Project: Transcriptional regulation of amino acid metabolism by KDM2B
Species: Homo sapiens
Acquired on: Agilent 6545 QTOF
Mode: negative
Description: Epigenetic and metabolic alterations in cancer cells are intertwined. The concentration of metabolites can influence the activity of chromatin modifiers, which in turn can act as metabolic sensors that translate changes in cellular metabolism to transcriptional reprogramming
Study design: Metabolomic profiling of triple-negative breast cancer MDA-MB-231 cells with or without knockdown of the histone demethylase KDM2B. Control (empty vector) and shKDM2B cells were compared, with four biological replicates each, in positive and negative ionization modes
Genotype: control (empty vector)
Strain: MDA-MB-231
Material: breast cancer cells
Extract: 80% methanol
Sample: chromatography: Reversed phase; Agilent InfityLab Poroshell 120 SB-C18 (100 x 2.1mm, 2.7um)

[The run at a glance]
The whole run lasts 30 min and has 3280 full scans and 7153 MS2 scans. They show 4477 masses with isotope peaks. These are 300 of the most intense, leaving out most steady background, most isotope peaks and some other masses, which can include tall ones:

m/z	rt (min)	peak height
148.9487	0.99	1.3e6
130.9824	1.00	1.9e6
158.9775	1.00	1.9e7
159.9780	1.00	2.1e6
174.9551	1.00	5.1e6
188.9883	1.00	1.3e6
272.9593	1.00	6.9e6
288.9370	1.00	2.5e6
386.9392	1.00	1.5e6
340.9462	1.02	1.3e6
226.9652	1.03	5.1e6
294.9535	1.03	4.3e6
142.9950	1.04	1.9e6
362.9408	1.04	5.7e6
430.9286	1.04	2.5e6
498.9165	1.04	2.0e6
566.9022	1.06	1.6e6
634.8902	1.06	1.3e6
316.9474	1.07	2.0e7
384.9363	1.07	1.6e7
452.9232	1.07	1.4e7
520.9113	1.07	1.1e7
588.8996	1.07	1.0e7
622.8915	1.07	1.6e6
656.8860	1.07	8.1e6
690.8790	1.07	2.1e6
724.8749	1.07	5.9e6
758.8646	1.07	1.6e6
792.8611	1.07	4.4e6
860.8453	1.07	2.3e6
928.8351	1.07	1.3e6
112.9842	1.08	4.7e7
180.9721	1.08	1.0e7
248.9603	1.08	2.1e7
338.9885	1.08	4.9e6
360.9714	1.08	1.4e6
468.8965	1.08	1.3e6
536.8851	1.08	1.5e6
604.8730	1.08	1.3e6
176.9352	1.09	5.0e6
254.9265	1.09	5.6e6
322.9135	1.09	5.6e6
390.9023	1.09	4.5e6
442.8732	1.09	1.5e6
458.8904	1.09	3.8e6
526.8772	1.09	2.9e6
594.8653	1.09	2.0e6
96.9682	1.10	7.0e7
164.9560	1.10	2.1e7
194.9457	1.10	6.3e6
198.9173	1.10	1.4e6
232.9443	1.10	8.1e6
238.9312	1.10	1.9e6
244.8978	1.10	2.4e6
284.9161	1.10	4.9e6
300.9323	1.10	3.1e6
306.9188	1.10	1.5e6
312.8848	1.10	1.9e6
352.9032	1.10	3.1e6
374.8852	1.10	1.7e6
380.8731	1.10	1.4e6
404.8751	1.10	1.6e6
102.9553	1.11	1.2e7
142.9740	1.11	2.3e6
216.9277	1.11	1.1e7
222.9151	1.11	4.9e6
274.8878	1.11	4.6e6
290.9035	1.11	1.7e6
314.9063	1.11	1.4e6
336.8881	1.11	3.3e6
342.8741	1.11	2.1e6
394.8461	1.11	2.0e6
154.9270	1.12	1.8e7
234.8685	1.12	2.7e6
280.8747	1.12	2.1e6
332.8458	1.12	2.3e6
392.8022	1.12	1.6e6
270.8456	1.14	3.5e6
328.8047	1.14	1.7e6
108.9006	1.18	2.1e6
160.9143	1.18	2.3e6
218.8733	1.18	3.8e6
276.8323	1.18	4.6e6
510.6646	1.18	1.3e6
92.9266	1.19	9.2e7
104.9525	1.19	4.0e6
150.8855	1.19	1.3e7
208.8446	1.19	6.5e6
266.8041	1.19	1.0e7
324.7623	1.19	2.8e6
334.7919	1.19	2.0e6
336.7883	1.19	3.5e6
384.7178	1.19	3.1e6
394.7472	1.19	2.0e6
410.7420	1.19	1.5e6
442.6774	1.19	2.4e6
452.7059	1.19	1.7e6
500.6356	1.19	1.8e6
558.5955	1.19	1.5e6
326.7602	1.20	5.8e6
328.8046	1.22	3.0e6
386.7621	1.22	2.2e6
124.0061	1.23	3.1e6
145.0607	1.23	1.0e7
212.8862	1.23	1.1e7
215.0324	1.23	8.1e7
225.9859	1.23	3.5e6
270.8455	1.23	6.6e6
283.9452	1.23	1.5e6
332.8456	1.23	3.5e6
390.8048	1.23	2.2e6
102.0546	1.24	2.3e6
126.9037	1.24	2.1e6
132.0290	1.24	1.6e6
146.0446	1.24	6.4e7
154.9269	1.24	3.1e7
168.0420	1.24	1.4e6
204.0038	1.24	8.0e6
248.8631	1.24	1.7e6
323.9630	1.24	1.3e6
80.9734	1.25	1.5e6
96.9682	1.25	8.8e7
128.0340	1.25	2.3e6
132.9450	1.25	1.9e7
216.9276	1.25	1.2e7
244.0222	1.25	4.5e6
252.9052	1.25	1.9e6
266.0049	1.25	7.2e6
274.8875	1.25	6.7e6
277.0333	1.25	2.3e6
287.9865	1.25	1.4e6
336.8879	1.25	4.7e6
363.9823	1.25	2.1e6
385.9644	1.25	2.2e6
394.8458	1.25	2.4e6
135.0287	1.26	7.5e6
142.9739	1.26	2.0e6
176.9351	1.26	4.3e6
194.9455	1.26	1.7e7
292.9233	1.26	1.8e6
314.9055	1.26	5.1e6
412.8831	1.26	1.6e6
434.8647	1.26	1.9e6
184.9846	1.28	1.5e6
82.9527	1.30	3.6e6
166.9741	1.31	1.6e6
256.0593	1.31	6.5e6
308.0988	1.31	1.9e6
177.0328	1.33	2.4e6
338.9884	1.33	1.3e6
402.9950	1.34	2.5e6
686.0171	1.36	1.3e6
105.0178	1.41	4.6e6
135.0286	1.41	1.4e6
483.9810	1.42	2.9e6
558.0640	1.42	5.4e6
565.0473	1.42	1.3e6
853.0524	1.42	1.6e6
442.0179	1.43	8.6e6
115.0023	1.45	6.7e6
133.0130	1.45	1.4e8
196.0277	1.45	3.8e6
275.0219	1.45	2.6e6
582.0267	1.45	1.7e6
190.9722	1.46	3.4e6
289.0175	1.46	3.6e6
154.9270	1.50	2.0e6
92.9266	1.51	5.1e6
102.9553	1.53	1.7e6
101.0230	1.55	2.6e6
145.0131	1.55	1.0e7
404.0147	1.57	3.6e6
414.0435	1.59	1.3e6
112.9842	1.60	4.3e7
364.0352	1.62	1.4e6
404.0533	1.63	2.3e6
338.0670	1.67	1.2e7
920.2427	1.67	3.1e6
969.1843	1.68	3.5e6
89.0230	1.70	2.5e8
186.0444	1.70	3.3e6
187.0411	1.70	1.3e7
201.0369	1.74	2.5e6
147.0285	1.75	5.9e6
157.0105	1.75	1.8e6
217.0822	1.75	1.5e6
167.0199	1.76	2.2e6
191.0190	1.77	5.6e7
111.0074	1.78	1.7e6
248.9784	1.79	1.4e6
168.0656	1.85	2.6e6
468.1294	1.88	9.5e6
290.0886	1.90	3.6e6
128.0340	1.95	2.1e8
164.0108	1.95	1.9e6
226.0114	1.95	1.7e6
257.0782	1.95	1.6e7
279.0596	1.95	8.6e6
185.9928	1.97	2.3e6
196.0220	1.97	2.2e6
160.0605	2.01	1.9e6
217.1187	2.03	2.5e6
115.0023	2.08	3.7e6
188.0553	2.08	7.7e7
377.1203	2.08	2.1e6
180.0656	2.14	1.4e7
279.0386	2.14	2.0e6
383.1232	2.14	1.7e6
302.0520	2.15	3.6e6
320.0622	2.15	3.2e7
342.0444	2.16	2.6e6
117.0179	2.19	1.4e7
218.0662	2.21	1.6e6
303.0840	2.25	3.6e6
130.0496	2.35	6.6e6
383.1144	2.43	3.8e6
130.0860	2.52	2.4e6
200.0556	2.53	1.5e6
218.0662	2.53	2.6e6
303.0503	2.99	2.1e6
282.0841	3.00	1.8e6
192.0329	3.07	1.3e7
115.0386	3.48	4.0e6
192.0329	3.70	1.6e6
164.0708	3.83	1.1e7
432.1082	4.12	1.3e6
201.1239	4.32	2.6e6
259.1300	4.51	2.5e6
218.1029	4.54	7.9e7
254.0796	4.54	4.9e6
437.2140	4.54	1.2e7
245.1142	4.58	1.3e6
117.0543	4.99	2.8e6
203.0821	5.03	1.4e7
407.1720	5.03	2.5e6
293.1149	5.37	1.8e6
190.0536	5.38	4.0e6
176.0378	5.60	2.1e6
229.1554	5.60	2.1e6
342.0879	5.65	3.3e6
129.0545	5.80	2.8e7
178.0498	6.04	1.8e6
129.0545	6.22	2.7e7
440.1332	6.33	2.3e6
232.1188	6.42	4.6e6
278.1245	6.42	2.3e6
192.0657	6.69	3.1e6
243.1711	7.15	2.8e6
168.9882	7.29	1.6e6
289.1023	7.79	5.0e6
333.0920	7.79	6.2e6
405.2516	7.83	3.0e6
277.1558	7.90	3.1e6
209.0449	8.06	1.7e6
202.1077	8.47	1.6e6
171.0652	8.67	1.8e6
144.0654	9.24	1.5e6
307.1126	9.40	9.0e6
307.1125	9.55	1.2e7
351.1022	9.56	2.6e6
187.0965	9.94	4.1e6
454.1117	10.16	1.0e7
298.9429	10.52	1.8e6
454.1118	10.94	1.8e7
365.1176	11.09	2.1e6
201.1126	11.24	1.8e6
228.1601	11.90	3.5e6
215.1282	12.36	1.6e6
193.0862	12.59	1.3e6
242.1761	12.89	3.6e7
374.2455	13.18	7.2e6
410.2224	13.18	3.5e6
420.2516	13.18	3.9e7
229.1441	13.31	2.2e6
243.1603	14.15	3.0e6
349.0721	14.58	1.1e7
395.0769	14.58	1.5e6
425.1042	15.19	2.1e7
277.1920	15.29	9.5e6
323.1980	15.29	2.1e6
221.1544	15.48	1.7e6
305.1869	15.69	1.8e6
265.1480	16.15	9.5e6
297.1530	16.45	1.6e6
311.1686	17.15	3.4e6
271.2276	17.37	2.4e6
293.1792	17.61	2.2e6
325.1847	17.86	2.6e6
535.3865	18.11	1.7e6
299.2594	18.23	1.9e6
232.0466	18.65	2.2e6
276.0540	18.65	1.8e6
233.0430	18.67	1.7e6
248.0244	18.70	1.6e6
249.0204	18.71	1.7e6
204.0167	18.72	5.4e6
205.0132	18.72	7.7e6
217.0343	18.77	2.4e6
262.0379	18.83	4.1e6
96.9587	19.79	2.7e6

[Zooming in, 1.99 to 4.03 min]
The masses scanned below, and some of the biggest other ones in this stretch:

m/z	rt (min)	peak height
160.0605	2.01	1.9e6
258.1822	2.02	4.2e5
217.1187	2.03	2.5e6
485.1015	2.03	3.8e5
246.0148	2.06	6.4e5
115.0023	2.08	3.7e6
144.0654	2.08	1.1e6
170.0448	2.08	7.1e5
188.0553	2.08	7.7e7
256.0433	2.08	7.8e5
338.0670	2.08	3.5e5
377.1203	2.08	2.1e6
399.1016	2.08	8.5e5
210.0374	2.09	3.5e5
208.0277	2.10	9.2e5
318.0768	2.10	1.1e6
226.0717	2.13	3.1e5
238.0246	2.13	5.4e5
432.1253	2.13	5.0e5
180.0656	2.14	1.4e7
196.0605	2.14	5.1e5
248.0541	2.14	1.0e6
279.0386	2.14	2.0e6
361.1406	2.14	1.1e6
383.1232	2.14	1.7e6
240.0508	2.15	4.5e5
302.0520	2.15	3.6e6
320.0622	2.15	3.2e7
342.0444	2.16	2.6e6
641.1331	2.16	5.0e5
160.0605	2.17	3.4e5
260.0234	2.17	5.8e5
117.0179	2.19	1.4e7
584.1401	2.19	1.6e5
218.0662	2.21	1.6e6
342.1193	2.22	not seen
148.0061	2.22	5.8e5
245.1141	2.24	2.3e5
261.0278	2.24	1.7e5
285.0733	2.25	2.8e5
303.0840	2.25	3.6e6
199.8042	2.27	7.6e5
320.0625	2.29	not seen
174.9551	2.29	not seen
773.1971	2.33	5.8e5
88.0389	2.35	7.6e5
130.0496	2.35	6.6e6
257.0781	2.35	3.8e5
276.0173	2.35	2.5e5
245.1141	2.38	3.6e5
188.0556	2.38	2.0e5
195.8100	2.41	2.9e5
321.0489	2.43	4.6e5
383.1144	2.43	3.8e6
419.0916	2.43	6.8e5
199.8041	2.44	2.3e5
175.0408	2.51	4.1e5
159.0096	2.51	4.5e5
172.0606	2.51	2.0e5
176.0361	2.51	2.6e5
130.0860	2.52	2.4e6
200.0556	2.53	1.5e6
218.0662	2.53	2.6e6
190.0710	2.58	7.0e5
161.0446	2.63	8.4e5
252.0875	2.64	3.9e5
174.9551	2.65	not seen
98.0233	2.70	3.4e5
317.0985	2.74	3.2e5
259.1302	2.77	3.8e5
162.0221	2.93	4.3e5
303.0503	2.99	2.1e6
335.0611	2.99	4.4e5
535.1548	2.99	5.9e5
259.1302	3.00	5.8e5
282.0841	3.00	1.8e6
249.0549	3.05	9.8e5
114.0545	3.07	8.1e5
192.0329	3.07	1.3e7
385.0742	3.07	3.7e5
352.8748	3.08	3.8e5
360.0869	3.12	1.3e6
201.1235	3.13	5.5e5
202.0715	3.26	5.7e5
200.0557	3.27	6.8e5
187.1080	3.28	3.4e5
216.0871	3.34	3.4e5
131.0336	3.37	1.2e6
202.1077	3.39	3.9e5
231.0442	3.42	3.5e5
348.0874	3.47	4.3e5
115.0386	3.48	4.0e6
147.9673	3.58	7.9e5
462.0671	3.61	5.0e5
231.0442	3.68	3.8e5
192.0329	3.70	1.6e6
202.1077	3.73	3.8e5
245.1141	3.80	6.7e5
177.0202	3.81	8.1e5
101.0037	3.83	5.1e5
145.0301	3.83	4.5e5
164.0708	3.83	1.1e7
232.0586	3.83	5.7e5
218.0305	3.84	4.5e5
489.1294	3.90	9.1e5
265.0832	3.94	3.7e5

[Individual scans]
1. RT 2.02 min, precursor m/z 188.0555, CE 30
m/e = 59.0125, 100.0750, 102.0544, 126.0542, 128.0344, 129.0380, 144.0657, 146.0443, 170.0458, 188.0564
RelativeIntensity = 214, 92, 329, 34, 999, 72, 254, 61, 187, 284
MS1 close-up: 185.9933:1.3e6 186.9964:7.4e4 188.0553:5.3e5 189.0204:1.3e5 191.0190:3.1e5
Ion formula C7H10NO5-; adduct and structure open. Estimated probability 1.00. Likely class: Carboxylic acids and derivatives.
Peaks: 59.0125: C2H3O2- loss of C5H7NO3; 100.0750: C5H10NO- loss of C2O4; 102.0544: C4H8NO2- loss of C3H2O3; 128.0344: C5H6NO3- loss of C2H4O2; 144.0657: C6H10NO3- loss of CO2; 146.0443: C5H8NO4- loss of C2H2O; 188.0564: C7H10NO5- precursor

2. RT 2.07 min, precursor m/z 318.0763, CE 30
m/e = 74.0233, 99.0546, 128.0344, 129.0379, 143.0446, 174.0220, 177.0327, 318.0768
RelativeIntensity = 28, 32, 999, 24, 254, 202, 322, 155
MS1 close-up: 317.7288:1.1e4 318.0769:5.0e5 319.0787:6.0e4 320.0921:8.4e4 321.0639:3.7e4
Ion formula C11H16N3O6S-; adduct and structure open. Estimated probability 0.98. Likely class: Carboxylic acids and derivatives.
Peaks: 128.0344: C5H6NO3- loss of C6H10N2O3S; 143.0446: C5H7N2O3- loss of C6H9NO3S; 174.0220: C6H8NO3S- loss of C5H8N2O3; 177.0327: C5H9N2O3S- loss of C6H7NO3; 318.0768: C11H16N3O6S- precursor

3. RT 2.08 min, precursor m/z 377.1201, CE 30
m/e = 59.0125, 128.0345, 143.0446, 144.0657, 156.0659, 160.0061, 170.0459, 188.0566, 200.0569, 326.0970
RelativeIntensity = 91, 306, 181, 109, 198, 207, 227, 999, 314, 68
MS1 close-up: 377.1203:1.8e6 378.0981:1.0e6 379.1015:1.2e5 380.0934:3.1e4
Ion formula C14H21N2O10-; adduct and structure open. Estimated probability 0.97. Likely class: Carboxylic acids and derivatives.
Peaks: 59.0125: C2H3O2-; 128.0345: C5H6NO3-; 143.0446: C5H7N2O3-; 144.0657: C6H10NO3-; 156.0659: C7H10NO3-; 188.0566: C10H8N2O2-•; 200.0569: C11H8N2O2-•

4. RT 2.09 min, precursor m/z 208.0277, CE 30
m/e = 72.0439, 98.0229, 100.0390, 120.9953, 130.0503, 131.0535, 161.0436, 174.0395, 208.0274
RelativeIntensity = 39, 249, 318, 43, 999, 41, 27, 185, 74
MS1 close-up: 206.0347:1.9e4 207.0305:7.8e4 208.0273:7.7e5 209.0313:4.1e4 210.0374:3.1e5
Ion C6H10NO5S-, likely [M-H]- of C6H11NO5S; structure open. Estimated probability 0.98. Likely class: Carboxylic acids and derivatives.
Ranked candidates for C6H11NO5S [M-H]-: 2-(2,3-dihydroxypropanoylamino)-3-sulfanylpropanoic acid, O=C(NC(CS)C(=O)O)C(O)CO (in silico): 19%; other: 81%
Peaks: 98.0229: C4H4NO2- loss of C2H6O3S; 100.0390: C4H6NO2- loss of C2H4O3S; 120.9953: C3H5O3S- loss of C3H5NO2; 130.0503: C5H8NO3- loss of CH2O2S; 174.0395: C6H8NO5- loss of H2S; 208.0274: C6H10NO5S- precursor

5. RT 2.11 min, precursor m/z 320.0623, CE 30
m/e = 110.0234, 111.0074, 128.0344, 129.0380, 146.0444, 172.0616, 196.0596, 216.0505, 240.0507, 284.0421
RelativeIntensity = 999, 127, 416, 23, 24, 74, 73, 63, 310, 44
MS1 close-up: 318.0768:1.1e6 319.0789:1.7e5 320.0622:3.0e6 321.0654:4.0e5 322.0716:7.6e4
Ion C11H14NO10-, likely [M-H]- of C11H15NO10; structure open. Estimated probability 1.00. Likely class: Carboxylic acids and derivatives.
Ranked candidates for C11H15NO10 [M-H]-: O=C(O)CCC(NC(=O)CC(O)(CC(=O)O)C(=O)O)C(=O)O: 47%; O=C(O)CCC(NC(=O)C(O)(CC(=O)O)CC(=O)O)C(=O)O: 30%; other: 23%
Peaks: 110.0234: C5H4NO2-; 111.0074: C5H3O3-; 128.0344: C5H6NO3- loss of C6H8O7; 196.0596: C9H10NO4- loss of C2H4O6; 216.0505: C8H10NO6- loss of C3H4O4

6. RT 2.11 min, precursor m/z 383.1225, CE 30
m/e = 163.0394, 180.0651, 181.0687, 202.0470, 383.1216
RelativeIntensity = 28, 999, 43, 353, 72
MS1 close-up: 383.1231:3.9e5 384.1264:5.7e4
Ion formula C18H20N2NaO6-; adduct and structure open. This ion alone may not settle the call. Estimated probability 0.97.
Peaks: 180.0651: C9H10NO3-; 202.0470: C9H9NNaO3- loss of C9H11NO3; 383.1216: C18H20N2NaO6- precursor

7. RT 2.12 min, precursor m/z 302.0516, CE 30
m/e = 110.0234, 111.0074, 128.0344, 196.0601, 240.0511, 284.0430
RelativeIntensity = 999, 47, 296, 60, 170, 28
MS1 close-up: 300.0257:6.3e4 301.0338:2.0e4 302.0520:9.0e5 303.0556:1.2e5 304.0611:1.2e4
Appears at about the same time as scan 5, and the two masses fit one molecule, C11H15NO10, as [M-H]- there and [M-H-H2O]- here. The ion is then C11H12NO9-.
Peaks: 110.0234: C5H4NO2- loss of C6H8O7; 111.0074: C5H3O3- loss of C6H9NO6; 128.0344: C5H6NO3- loss of C6H6O6; 196.0601: C9H10NO4- loss of C2H2O5

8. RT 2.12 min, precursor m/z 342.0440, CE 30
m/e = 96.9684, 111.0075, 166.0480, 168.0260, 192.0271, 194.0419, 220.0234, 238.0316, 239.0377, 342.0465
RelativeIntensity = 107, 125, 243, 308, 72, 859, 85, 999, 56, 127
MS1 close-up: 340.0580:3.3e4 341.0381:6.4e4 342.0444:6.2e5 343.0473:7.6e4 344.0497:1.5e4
Elutes with scan 5, and together they fit one molecule, C11H15NO10, as [M-H]- there and [M+Na-2H]- here. That would make the ion C11H13NNaO10-.
Peaks: 111.0075: C5H3O3-; 166.0480: C6H9NNaO3- loss of C5H4O7; 168.0260: C5H7NNaO4- loss of C6H6O6; 192.0271: C7H7NNaO4- loss of C4H6O6; 194.0419: C7H9NNaO4- loss of C4H4O6; 220.0234: C10H6NO5-; 238.0316: C8H9NNaO6- loss of C3H4O4

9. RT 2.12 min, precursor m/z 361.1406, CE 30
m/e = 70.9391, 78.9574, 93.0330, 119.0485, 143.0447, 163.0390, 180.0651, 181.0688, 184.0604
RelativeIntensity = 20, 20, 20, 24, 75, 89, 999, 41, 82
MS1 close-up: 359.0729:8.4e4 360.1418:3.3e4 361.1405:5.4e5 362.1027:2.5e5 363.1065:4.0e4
Ion formula C18H21N2O6-; adduct and structure open. Estimated probability 0.99. Likely class: Carboxylic acids and derivatives.
Peaks: 143.0447: C5H7N2O3-; 163.0390: C9H7O3- loss of C9H14N2O3; 180.0651: C9H10NO3- loss of C9H11NO3; 184.0604: C8H10NO4- loss of C10H11NO2

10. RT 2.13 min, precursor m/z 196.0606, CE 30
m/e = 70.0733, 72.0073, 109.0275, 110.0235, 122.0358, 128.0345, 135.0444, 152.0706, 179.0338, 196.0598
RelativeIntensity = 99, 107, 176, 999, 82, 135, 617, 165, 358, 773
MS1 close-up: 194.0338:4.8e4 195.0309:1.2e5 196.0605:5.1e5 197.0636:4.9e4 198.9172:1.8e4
Ion formula C9H10NO4-; adduct and structure open. Estimated probability 0.92. Likely class: Carboxylic acids and derivatives.
Peaks: 110.0235: C5H4NO2- loss of C4H6O2; 128.0345: C5H6NO3- loss of C4H4O; 135.0444: C8H7O2- loss of CH3NO2; 152.0706: C8H10NO2- loss of CO2; 179.0338: C9H7O4- loss of NH3; 196.0598: C9H10NO4- precursor

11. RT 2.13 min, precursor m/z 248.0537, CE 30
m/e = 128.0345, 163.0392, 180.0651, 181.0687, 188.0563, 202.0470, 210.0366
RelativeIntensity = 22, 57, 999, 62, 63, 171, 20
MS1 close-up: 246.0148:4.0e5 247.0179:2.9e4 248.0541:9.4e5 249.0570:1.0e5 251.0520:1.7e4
Ion formula C10H11NNaO5-; adduct and structure open. Estimated probability 0.97. Likely class: Carboxylic acids and derivatives. This ion alone may not settle the call.
Peaks: 163.0392: C9H7O3- loss of CH4NNaO2; 180.0651: C9H10NO3- loss of CHNaO2; 202.0470: C9H9NNaO3- loss of CH2O2

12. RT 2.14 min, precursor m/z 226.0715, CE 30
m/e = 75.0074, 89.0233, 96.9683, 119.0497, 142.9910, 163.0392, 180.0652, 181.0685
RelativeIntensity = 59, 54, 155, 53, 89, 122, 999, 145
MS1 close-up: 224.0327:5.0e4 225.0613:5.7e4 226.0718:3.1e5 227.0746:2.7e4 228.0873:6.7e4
Ion formula C10H12NO5-; adduct and structure open. Estimated probability 0.92.
Peaks: 75.0074: C2H3O3- loss of C8H9NO2; 89.0233: C3H5O3- loss of C7H7NO2; 119.0497: C8H7O- loss of C2H5NO4; 163.0392: C9H7O3- loss of CH5NO2; 180.0652: C9H10NO3- loss of CH2O2

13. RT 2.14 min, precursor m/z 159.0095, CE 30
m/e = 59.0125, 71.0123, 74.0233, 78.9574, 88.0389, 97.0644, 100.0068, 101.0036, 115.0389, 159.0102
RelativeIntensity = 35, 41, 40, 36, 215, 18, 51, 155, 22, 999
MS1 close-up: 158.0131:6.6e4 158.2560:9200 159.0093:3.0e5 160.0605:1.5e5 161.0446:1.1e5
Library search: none. Formula: undetermined.

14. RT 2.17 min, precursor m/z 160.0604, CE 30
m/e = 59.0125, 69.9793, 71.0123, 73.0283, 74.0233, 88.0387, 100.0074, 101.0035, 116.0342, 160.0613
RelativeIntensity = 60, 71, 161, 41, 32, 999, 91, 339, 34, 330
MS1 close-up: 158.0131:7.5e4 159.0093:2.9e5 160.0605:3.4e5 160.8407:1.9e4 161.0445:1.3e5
Ion C6H10NO4-, likely [M-H]- of C6H11NO4; structure open. Estimated probability 0.72.
Peaks: 59.0125: C2H3O2- loss of C4H7NO2; 71.0123: C3H3O2- loss of C3H7NO2; 73.0283: C3H5O2- loss of C3H5NO2; 88.0387: C3H6NO2- loss of C3H4O2; 160.0613: C6H10NO4- precursor

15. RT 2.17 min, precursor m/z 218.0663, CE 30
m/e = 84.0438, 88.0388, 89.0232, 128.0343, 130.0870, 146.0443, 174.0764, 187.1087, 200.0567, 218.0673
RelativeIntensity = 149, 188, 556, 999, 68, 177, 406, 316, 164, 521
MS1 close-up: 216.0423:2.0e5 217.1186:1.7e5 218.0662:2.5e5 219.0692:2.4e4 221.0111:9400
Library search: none. Formula: undetermined. Losses from the precursor: C5H7NO3 to 89.0232.

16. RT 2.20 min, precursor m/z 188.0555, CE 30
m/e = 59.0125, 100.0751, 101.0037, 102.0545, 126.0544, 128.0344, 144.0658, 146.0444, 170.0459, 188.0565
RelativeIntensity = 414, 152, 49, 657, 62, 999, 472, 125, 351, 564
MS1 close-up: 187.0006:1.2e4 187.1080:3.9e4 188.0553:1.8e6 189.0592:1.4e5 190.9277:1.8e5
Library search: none. Formula: undetermined. Losses from the precursor: C2H2O to 146.0444, C2H4O2 to 128.0344, C3H2O3 to 102.0545, C5H7NO3 to 59.0125.

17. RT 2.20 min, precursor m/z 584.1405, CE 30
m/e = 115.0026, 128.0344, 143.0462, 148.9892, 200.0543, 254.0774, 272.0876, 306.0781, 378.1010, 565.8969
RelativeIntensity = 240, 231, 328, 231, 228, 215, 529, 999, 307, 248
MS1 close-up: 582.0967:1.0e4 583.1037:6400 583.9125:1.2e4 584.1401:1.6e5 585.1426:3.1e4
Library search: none. Formula: undetermined.

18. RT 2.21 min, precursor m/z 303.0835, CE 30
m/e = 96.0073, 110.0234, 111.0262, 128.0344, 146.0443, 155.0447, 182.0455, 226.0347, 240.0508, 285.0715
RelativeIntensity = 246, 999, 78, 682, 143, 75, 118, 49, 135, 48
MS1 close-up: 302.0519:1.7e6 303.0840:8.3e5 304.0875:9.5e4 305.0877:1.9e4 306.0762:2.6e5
Likely spaglumic acid, CC(=O)NC(CC(=O)O)C(=O)NC(CCC(=O)O)C(=O)O or a close isomer (C11H16N2O8, [M-H]-). Estimated probability 0.72. Likely class: Carboxylic acids and derivatives.
Peaks: 110.0234: C5H4NO2- loss of C6H11NO6; 128.0344: C5H6NO3- loss of C6H9NO5; 146.0443: C5H8NO4- loss of C6H7NO4; 155.0447: C6H7N2O3- loss of C5H8O5; 226.0347: C9H8NO6- loss of C2H7NO2

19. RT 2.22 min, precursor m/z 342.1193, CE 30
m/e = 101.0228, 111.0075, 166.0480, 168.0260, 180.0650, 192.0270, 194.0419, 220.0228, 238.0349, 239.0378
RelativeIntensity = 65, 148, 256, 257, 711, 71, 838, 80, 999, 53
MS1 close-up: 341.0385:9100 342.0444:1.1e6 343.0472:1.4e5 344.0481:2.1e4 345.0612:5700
Ion C15H20NO8-, likely [M-H]- of C15H21NO8; structure open. Estimated probability 0.94.
Ranked candidates for C15H21NO8 [M-H]-: beta-Glucopyranosyl-O-tyrosine, NC(Cc1ccc(OC2OC(CO)C(O)C(O)C2O)cc1)C(=O)O: 13%; NC(Cc1ccc(O)cc1)C(=O)OC1OC(CO)C(O)C(O)C1O (in silico): 4%; NC(Cc1ccc(O)cc1)C(=O)OC(C=O)C(O)C(O)C(O)CO: 3%; other: 80%
Peaks: 101.0228: C4H5O3-; 111.0075: C5H3O3-; 180.0650: C9H10NO3- loss of C6H10O5

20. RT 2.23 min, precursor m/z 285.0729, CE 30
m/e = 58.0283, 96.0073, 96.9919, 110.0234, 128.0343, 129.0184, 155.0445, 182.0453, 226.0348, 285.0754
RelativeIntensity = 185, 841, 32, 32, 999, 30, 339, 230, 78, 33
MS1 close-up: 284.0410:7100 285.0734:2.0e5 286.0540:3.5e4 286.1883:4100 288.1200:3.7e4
Appears at about the same time as scan 18, and together they fit one molecule, C11H16N2O8, as [M-H]- there and [M-H-H2O]- here. The ion is then C11H13N2O7-.
Peaks: 128.0343: C5H6NO3- loss of C6H7NO4; 155.0445: C6H7N2O3- loss of C5H6O4; 182.0453: C8H8NO4- loss of C3H5NO3

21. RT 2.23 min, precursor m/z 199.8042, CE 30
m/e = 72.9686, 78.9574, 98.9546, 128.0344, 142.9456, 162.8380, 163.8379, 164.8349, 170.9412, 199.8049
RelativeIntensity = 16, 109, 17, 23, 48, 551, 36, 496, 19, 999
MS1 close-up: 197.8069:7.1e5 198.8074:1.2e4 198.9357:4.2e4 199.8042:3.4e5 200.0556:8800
Likely inorganic or metal-containing ion. Estimated probability 0.80.

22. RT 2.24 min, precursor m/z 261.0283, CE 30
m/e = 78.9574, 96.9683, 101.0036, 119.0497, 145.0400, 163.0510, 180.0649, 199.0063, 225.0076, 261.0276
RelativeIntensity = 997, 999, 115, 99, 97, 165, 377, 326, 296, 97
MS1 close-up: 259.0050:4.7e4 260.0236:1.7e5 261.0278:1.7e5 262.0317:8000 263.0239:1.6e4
Ion formula probably C8H10N2O6P-. Estimated probability 0.51.
Ranked candidates for C8H11N2O6P [M-H]-: Cc1ncc(COP(=O)(O)O)c(C=NO)c1O: 19%; other: 81%
Peaks: 78.9574: O3P- loss of C8H10N2O3; 96.9683: H2O4P- loss of C8H8N2O2; 119.0497: C8H7O- loss of H3N2O5P; 261.0276: C8H10N2O6P- precursor

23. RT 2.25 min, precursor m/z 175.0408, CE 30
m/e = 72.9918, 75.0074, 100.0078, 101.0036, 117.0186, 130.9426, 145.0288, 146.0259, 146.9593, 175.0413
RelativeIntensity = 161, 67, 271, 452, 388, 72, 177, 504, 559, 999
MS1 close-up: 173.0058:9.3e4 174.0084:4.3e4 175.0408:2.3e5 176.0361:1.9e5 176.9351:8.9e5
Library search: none. Formula: undetermined. Losses from the precursor: CH2O to 145.0288, C2H5NO2 to 100.0078.

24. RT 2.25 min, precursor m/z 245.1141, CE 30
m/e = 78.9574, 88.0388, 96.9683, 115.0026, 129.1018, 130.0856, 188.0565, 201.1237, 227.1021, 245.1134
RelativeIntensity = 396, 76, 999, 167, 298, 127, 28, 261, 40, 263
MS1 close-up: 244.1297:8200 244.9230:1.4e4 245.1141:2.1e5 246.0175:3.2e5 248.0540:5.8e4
Ion formula C10H17N2O5-; adduct and structure open. This scan alone may not settle the call. Some main peaks are unassigned, so the spectrum may be mixed.

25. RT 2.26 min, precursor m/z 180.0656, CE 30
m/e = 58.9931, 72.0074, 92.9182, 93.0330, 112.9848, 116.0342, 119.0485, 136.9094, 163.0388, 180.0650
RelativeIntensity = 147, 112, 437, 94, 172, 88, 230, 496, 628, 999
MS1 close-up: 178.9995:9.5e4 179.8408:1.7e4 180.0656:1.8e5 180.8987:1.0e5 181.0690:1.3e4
Elutes with scan 12, and together they fit one molecule, C9H11NO3, as [M+HCOO]- there and [M-H]- here. The ion is then C9H10NO3-.

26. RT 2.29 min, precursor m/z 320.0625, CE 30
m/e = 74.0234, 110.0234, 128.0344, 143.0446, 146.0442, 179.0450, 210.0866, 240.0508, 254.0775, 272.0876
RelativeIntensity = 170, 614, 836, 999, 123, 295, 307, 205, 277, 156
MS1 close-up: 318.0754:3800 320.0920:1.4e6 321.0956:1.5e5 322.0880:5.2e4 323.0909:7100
Ion C11H14NO10-, likely [M-H]- of C11H15NO10; structure open.

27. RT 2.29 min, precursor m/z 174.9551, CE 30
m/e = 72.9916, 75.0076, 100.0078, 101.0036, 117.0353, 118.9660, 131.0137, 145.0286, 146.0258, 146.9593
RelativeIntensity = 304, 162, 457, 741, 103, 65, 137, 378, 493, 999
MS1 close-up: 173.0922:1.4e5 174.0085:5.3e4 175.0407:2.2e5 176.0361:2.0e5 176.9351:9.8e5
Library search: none. Formula: undetermined. Losses from the precursor: CO to 146.9593.

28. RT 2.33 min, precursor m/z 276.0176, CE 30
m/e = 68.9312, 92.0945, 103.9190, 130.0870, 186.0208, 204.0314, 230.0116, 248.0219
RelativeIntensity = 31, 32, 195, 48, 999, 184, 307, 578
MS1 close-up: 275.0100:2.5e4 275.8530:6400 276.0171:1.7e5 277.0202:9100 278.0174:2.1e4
Ion formula probably C9H10NO7S-. Estimated probability 0.67.
Peaks: 186.0208: C7H8NO3S- loss of C2H2O4; 204.0314: C7H10NO4S- loss of C2O3; 230.0116: C8H8NO5S- loss of CH2O2; 248.0219: C8H10NO6S- loss of CO

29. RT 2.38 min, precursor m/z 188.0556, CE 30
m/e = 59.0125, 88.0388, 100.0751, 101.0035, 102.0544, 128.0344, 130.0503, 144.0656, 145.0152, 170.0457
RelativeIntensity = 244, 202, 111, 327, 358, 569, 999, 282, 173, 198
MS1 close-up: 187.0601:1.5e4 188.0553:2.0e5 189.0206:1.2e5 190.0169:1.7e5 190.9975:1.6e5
Ion formula C7H10NO5-; adduct and structure open. Estimated probability 0.90.
Peaks: 59.0125: C2H3O2- loss of C5H7NO3; 88.0388: C3H6NO2- loss of C4H4O3; 100.0751: C5H10NO- loss of C2O4; 102.0544: C4H8NO2- loss of C3H2O3; 128.0344: C5H6NO3- loss of C2H4O2; 130.0503: C5H8NO3- loss of C2H2O2; 144.0656: C6H10NO3- loss of CO2

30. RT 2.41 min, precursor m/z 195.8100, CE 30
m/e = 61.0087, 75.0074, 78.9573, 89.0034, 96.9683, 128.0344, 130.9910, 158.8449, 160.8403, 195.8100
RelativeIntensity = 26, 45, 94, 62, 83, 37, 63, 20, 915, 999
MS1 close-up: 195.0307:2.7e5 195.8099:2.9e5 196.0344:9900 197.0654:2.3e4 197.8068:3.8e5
Likely inorganic or metal-containing ion. Estimated probability 0.80.

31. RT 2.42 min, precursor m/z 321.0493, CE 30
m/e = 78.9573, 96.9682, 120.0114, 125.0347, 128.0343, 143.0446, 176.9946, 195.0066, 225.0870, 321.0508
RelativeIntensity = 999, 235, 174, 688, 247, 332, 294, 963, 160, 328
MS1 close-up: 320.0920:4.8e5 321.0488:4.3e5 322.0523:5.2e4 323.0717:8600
Ion formula C10H14N2O8P-; adduct and structure open. Estimated probability 1.00.
Peaks: 96.9682: H2O4P-; 125.0347: C5H5N2O2- loss of C5H9O6P; 128.0343: C5H6NO3- loss of C5H8NO5P; 143.0446: C5H7N2O3- loss of C5H7O5P; 176.9946: C5H6O5P- loss of C5H8N2O3; 195.0066: C8H6NO3P-•; 225.0870: C10H13N2O4- loss of HO4P

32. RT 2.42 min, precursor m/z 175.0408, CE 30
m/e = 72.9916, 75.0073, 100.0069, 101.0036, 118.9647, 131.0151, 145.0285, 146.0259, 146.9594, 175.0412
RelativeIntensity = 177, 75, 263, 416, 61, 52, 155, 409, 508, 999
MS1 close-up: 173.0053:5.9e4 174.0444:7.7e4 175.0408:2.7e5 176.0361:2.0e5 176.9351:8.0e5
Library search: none. Formula: undetermined. Losses from the precursor: CH2O to 145.0285, C2H5NO2 to 100.0069.

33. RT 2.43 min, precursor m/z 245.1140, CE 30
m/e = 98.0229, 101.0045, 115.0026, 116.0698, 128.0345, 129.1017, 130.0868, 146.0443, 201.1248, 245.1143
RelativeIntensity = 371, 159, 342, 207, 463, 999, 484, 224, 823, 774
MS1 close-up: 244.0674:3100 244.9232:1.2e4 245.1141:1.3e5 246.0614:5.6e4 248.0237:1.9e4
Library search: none. Formula: undetermined. Losses from the precursor: C5H7NO3 to 116.0698.

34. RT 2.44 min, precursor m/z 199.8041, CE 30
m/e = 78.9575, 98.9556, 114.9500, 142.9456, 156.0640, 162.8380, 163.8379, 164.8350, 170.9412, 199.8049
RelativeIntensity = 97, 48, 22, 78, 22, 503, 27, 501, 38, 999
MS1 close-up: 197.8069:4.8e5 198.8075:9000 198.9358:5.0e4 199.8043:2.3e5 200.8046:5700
Likely inorganic or metal-containing ion. Estimated probability 0.80.

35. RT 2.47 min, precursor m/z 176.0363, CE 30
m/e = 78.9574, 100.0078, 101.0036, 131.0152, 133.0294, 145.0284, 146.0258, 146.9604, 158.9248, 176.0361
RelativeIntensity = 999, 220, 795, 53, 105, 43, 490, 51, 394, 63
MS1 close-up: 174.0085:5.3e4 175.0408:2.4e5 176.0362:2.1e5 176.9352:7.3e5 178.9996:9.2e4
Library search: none. Formula: undetermined. Losses from the precursor: HNCO to 133.0294, C2H5NO2 to 101.0036.

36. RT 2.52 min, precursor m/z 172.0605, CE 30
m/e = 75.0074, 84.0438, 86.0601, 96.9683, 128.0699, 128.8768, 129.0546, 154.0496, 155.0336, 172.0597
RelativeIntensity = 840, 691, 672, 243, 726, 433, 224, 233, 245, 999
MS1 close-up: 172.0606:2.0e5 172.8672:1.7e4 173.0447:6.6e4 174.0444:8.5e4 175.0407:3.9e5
Ion C7H10NO4-, likely [M-H]- of C7H11NO4; structure open. Estimated probability 0.91.
Ranked candidates for C7H11NO4 [M-H]-: CC(=O)NC(C)C(=O)CC(=O)O (in silico): 5%; 2-acetamido-5-oxopentanoic acid, CC(=O)NC(CCC=O)C(=O)O: 5%; other: 90%
Peaks: 75.0074: C2H3O3- loss of C5H7NO; 84.0438: C4H6NO- loss of C3H4O3; 86.0601: C4H8NO- loss of C3H2O3; 128.0699: C6H10NO2- loss of CO2; 129.0546: C6H9O3- loss of HNCO; 154.0496: C7H8NO3- loss of H2O; 155.0336: C7H7O4- loss of NH3; 172.0597: C7H10NO4- precursor

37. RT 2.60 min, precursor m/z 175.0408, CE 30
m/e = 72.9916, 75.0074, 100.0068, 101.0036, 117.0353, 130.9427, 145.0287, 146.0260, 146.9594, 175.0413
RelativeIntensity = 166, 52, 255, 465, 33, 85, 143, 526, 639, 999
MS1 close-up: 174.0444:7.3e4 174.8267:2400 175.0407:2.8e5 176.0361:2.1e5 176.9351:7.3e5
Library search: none. Formula: undetermined. Losses from the precursor: CH2O to 145.0287, C2H5NO2 to 100.0068.

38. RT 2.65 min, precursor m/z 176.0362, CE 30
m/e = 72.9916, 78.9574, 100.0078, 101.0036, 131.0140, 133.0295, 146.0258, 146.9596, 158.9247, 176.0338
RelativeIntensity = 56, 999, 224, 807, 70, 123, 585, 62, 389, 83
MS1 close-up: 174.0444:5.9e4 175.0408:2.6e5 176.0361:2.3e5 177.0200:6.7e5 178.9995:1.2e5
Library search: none. Formula: undetermined. Losses from the precursor: HNCO to 133.0295, C2H5NO2 to 101.0036.

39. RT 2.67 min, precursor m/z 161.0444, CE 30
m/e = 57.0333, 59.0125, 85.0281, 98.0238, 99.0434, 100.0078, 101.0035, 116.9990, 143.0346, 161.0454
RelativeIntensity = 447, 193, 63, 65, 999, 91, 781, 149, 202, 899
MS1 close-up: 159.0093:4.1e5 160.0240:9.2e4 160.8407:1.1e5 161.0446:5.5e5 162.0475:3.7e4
Ion formula C6H9O5-; adduct and structure open. Estimated probability 0.92.
Peaks: 57.0333: C3H5O- loss of C3H4O4; 59.0125: C2H3O2- loss of C4H6O3; 85.0281: C4H5O2- loss of C2H4O3; 99.0434: C5H7O2- loss of CH2O3; 143.0346: C6H7O4- loss of H2O; 161.0454: C6H9O5- precursor

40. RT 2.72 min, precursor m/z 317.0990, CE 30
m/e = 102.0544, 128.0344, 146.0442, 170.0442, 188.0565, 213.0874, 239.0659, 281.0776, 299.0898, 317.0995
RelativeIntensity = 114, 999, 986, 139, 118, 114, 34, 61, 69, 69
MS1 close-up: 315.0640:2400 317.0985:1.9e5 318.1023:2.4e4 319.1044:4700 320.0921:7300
Ion C12H17N2O8-, likely [M-H]- of C12H18N2O8; structure open. Estimated probability 0.99. Likely class: Carboxylic acids and derivatives.
Ranked candidates for C12H18N2O8 [M-H]-: CC(=O)NC(CCC(=O)NC(CCC(=O)O)C(=O)O)C(=O)O (in silico): 14%; CC(=O)NC(CCC(=O)O)C(=O)NC(CCC(=O)O)C(=O)O: 9%; other: 77%
Peaks: 102.0544: C4H8NO2-; 128.0344: C5H6NO3- loss of C7H11NO5; 146.0442: C5H8NO4- loss of C7H9NO4; 170.0442: C7H8NO4- loss of C5H9NO4; 188.0565: C10H8N2O2-•; 317.0995: C12H17N2O8- precursor

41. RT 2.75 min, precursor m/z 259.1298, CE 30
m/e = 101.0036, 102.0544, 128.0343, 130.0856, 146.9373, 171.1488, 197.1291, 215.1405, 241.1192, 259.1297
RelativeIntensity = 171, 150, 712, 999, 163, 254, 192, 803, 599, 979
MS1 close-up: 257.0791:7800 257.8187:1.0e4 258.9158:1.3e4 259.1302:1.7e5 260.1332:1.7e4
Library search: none. Formula: undetermined. Losses from the precursor: C5H7NO3 to 130.0856.

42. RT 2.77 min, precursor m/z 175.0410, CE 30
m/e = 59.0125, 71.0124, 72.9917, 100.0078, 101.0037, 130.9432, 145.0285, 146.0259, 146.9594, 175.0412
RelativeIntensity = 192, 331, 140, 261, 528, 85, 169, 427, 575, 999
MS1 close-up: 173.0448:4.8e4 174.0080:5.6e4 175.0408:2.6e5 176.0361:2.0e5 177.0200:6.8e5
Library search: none. Formula: undetermined. Losses from the precursor: CH2O to 145.0285, C2H5NO2 to 100.0078.

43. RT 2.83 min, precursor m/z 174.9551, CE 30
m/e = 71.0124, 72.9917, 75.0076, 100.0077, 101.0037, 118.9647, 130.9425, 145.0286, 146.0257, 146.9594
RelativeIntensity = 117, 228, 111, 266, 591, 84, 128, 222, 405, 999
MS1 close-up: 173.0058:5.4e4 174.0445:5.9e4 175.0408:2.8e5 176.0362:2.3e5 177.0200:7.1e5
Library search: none. Formula: undetermined. Losses from the precursor: CO to 146.9594.

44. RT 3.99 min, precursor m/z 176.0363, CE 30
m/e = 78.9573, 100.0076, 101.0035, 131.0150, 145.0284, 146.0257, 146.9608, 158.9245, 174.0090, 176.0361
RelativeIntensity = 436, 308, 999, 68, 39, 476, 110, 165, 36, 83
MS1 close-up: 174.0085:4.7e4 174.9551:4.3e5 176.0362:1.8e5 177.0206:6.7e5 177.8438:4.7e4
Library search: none. Formula: undetermined. Losses from the precursor: CH2O to 146.0257, C2H5NO2 to 101.0035.

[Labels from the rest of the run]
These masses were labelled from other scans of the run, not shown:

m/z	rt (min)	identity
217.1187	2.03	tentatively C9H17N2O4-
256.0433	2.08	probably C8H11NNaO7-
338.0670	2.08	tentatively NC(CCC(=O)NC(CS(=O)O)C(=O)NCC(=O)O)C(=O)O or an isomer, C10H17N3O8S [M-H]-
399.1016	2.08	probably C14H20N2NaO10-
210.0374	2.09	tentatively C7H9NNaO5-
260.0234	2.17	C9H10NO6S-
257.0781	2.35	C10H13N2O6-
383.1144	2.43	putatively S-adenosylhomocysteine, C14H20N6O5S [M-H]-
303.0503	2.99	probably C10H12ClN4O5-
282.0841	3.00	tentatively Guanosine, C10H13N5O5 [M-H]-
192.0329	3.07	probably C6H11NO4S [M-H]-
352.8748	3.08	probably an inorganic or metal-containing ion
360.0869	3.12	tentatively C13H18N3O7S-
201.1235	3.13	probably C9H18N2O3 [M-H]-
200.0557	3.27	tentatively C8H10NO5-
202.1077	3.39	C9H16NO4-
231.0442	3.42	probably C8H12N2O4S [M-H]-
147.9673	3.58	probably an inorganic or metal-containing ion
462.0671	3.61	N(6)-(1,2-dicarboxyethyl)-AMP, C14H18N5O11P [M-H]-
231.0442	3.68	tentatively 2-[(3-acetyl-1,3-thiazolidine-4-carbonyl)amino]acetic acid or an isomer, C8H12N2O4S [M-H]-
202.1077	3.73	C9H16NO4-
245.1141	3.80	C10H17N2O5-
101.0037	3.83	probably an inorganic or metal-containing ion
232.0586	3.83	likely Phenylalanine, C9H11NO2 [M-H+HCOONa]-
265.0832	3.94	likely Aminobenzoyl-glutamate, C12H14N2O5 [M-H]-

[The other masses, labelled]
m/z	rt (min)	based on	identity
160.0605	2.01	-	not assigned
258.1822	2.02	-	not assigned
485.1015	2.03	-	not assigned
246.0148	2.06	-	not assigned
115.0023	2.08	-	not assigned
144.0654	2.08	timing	probably an in-source fragment of the molecule that gives 377.1203 (C14H21N2O10-)
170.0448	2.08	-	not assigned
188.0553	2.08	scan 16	not assigned
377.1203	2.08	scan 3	C14H21N2O10-
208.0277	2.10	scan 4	probably C6H11NO5S [M-H]-
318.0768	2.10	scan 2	C11H16N3O6S-
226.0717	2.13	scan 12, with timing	probably [M+HCOO]- of the molecule that gives 180.0656 (C9H11NO3)
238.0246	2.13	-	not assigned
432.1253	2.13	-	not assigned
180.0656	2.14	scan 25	probably C9H11NO3 [M-H]-
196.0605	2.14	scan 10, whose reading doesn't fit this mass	not assigned
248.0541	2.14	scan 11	probably C10H11NNaO5-
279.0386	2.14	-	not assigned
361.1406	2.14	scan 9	C18H21N2O6-
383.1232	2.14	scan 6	probably C18H20N2NaO6-
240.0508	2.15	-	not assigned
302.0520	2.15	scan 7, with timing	probably [M-H-H2O]- of the molecule that gives 320.0622 (C11H15NO10)
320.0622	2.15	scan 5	probably C11H15NO10 [M-H]-
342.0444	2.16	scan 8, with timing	probably [M+Na-2H]- of the molecule that gives 320.0622 (C11H15NO10)
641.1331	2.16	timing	probably [2M-H]- of the molecule that gives 320.0622 (C11H15NO10)
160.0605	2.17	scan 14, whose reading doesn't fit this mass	not assigned
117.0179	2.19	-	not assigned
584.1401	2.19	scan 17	not assigned
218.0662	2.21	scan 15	not assigned
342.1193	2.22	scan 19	probably C15H21NO8 [M-H]- (not in the survey scan, so doubtful)
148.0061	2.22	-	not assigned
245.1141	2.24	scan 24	probably C10H17N2O5- (the spectrum may be mixed)
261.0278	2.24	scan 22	tentatively C8H10N2O6P-
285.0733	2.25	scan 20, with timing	probably [M-H-H2O]- of the molecule that gives 303.0840 (likely spaglumic acid or an isomer)
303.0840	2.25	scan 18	likely spaglumic acid or an isomer, C11H16N2O8 [M-H]-
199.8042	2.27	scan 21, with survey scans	probably an isotope peak of 197.8073
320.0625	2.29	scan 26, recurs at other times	probably C11H15NO10 [M-H]- (not in the survey scan, so doubtful) (perhaps background, or a peak's tail)
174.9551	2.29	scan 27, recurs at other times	not assigned (perhaps background, or a peak's tail)
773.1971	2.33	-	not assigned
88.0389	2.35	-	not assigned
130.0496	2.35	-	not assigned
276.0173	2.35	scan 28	tentatively C9H10NO7S-
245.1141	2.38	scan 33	not assigned
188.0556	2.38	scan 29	C7H10NO5-
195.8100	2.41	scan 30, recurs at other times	probably an inorganic or metal-containing ion (perhaps background, or a peak's tail)
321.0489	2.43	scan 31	C10H14N2O8P-
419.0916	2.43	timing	probably [M+Cl]- of the molecule that gives 383.1144 (putatively S-adenosylhomocysteine)
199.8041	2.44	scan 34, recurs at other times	probably an inorganic or metal-containing ion (perhaps background, or a peak's tail)
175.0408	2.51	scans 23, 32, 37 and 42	not assigned
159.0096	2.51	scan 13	not assigned
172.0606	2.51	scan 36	probably C7H11NO4 [M-H]-
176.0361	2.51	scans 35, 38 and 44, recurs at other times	not assigned (perhaps background, or a peak's tail)
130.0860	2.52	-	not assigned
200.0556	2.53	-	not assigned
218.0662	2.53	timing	probably [M+HCOO]- of the molecule that gives 172.0606 (C7H11NO4)
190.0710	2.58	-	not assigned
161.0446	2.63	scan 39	C6H9O5-
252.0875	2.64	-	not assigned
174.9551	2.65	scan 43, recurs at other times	not assigned (perhaps background, or a peak's tail)
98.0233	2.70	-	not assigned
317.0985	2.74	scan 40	probably C12H18N2O8 [M-H]-
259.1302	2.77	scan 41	not assigned
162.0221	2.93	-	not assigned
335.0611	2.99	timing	probably [M-H+HCOONa]- of the molecule that gives 303.0503 (C10H12N4O5)
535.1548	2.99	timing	probably [2M-H]- of the molecule that gives 303.0503 (C10H12N4O5)
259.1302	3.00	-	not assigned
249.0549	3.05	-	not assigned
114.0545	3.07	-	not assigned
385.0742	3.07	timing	probably [2M-H]- of the molecule that gives 192.0329 (C6H11NO4S)
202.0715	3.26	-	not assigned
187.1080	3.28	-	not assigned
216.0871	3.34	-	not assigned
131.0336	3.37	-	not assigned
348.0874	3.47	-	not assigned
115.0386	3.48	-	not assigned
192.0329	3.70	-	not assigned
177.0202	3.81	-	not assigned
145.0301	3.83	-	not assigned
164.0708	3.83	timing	probably [M-H]- of the molecule that gives 232.0586 (likely Phenylalanine)
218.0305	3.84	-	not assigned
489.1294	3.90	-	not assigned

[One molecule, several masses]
- At 2.14 min, 2 masses probably come from one molecule, C9H11NO3: 180.0656 [M-H]- and 226.0717 [M+HCOO]-.
- At 2.15 min, 4 masses probably come from one molecule, C11H15NO10: 320.0622 [M-H]-, 342.0444 [M+Na-2H]-, 302.0520 [M-H-H2O]- and 641.1331 [2M-H]-.
- At 2.25 min, 2 masses probably come from one molecule, likely spaglumic acid or an isomer (C11H16N2O8): 303.0840 [M-H]- and 285.0733 [M-H-H2O]-.
- At 2.43 min, 2 masses probably come from one molecule, putatively S-adenosylhomocysteine (C14H20N6O5S): 383.1144 [M-H]- and 419.0916 [M+Cl]-.
- At 2.51 min, 2 masses probably come from one molecule, C7H11NO4: 172.0606 [M-H]- and 218.0662 [M+HCOO]-.
- At 2.99 min, 3 masses probably come from one molecule, C10H12N4O5: 303.0503 [M+Cl]-, 335.0611 [M-H+HCOONa]- and 535.1548 [2M-H]-.
- At 3.07 min, 2 masses probably come from one molecule, C6H11NO4S: 192.0329 [M-H]- and 385.0742 [2M-H]-.
- At 3.83 min, 2 masses probably come from one molecule, likely Phenylalanine (C9H11NO2): 232.0586 [M-H+HCOONa]- and 164.0708 [M-H]-.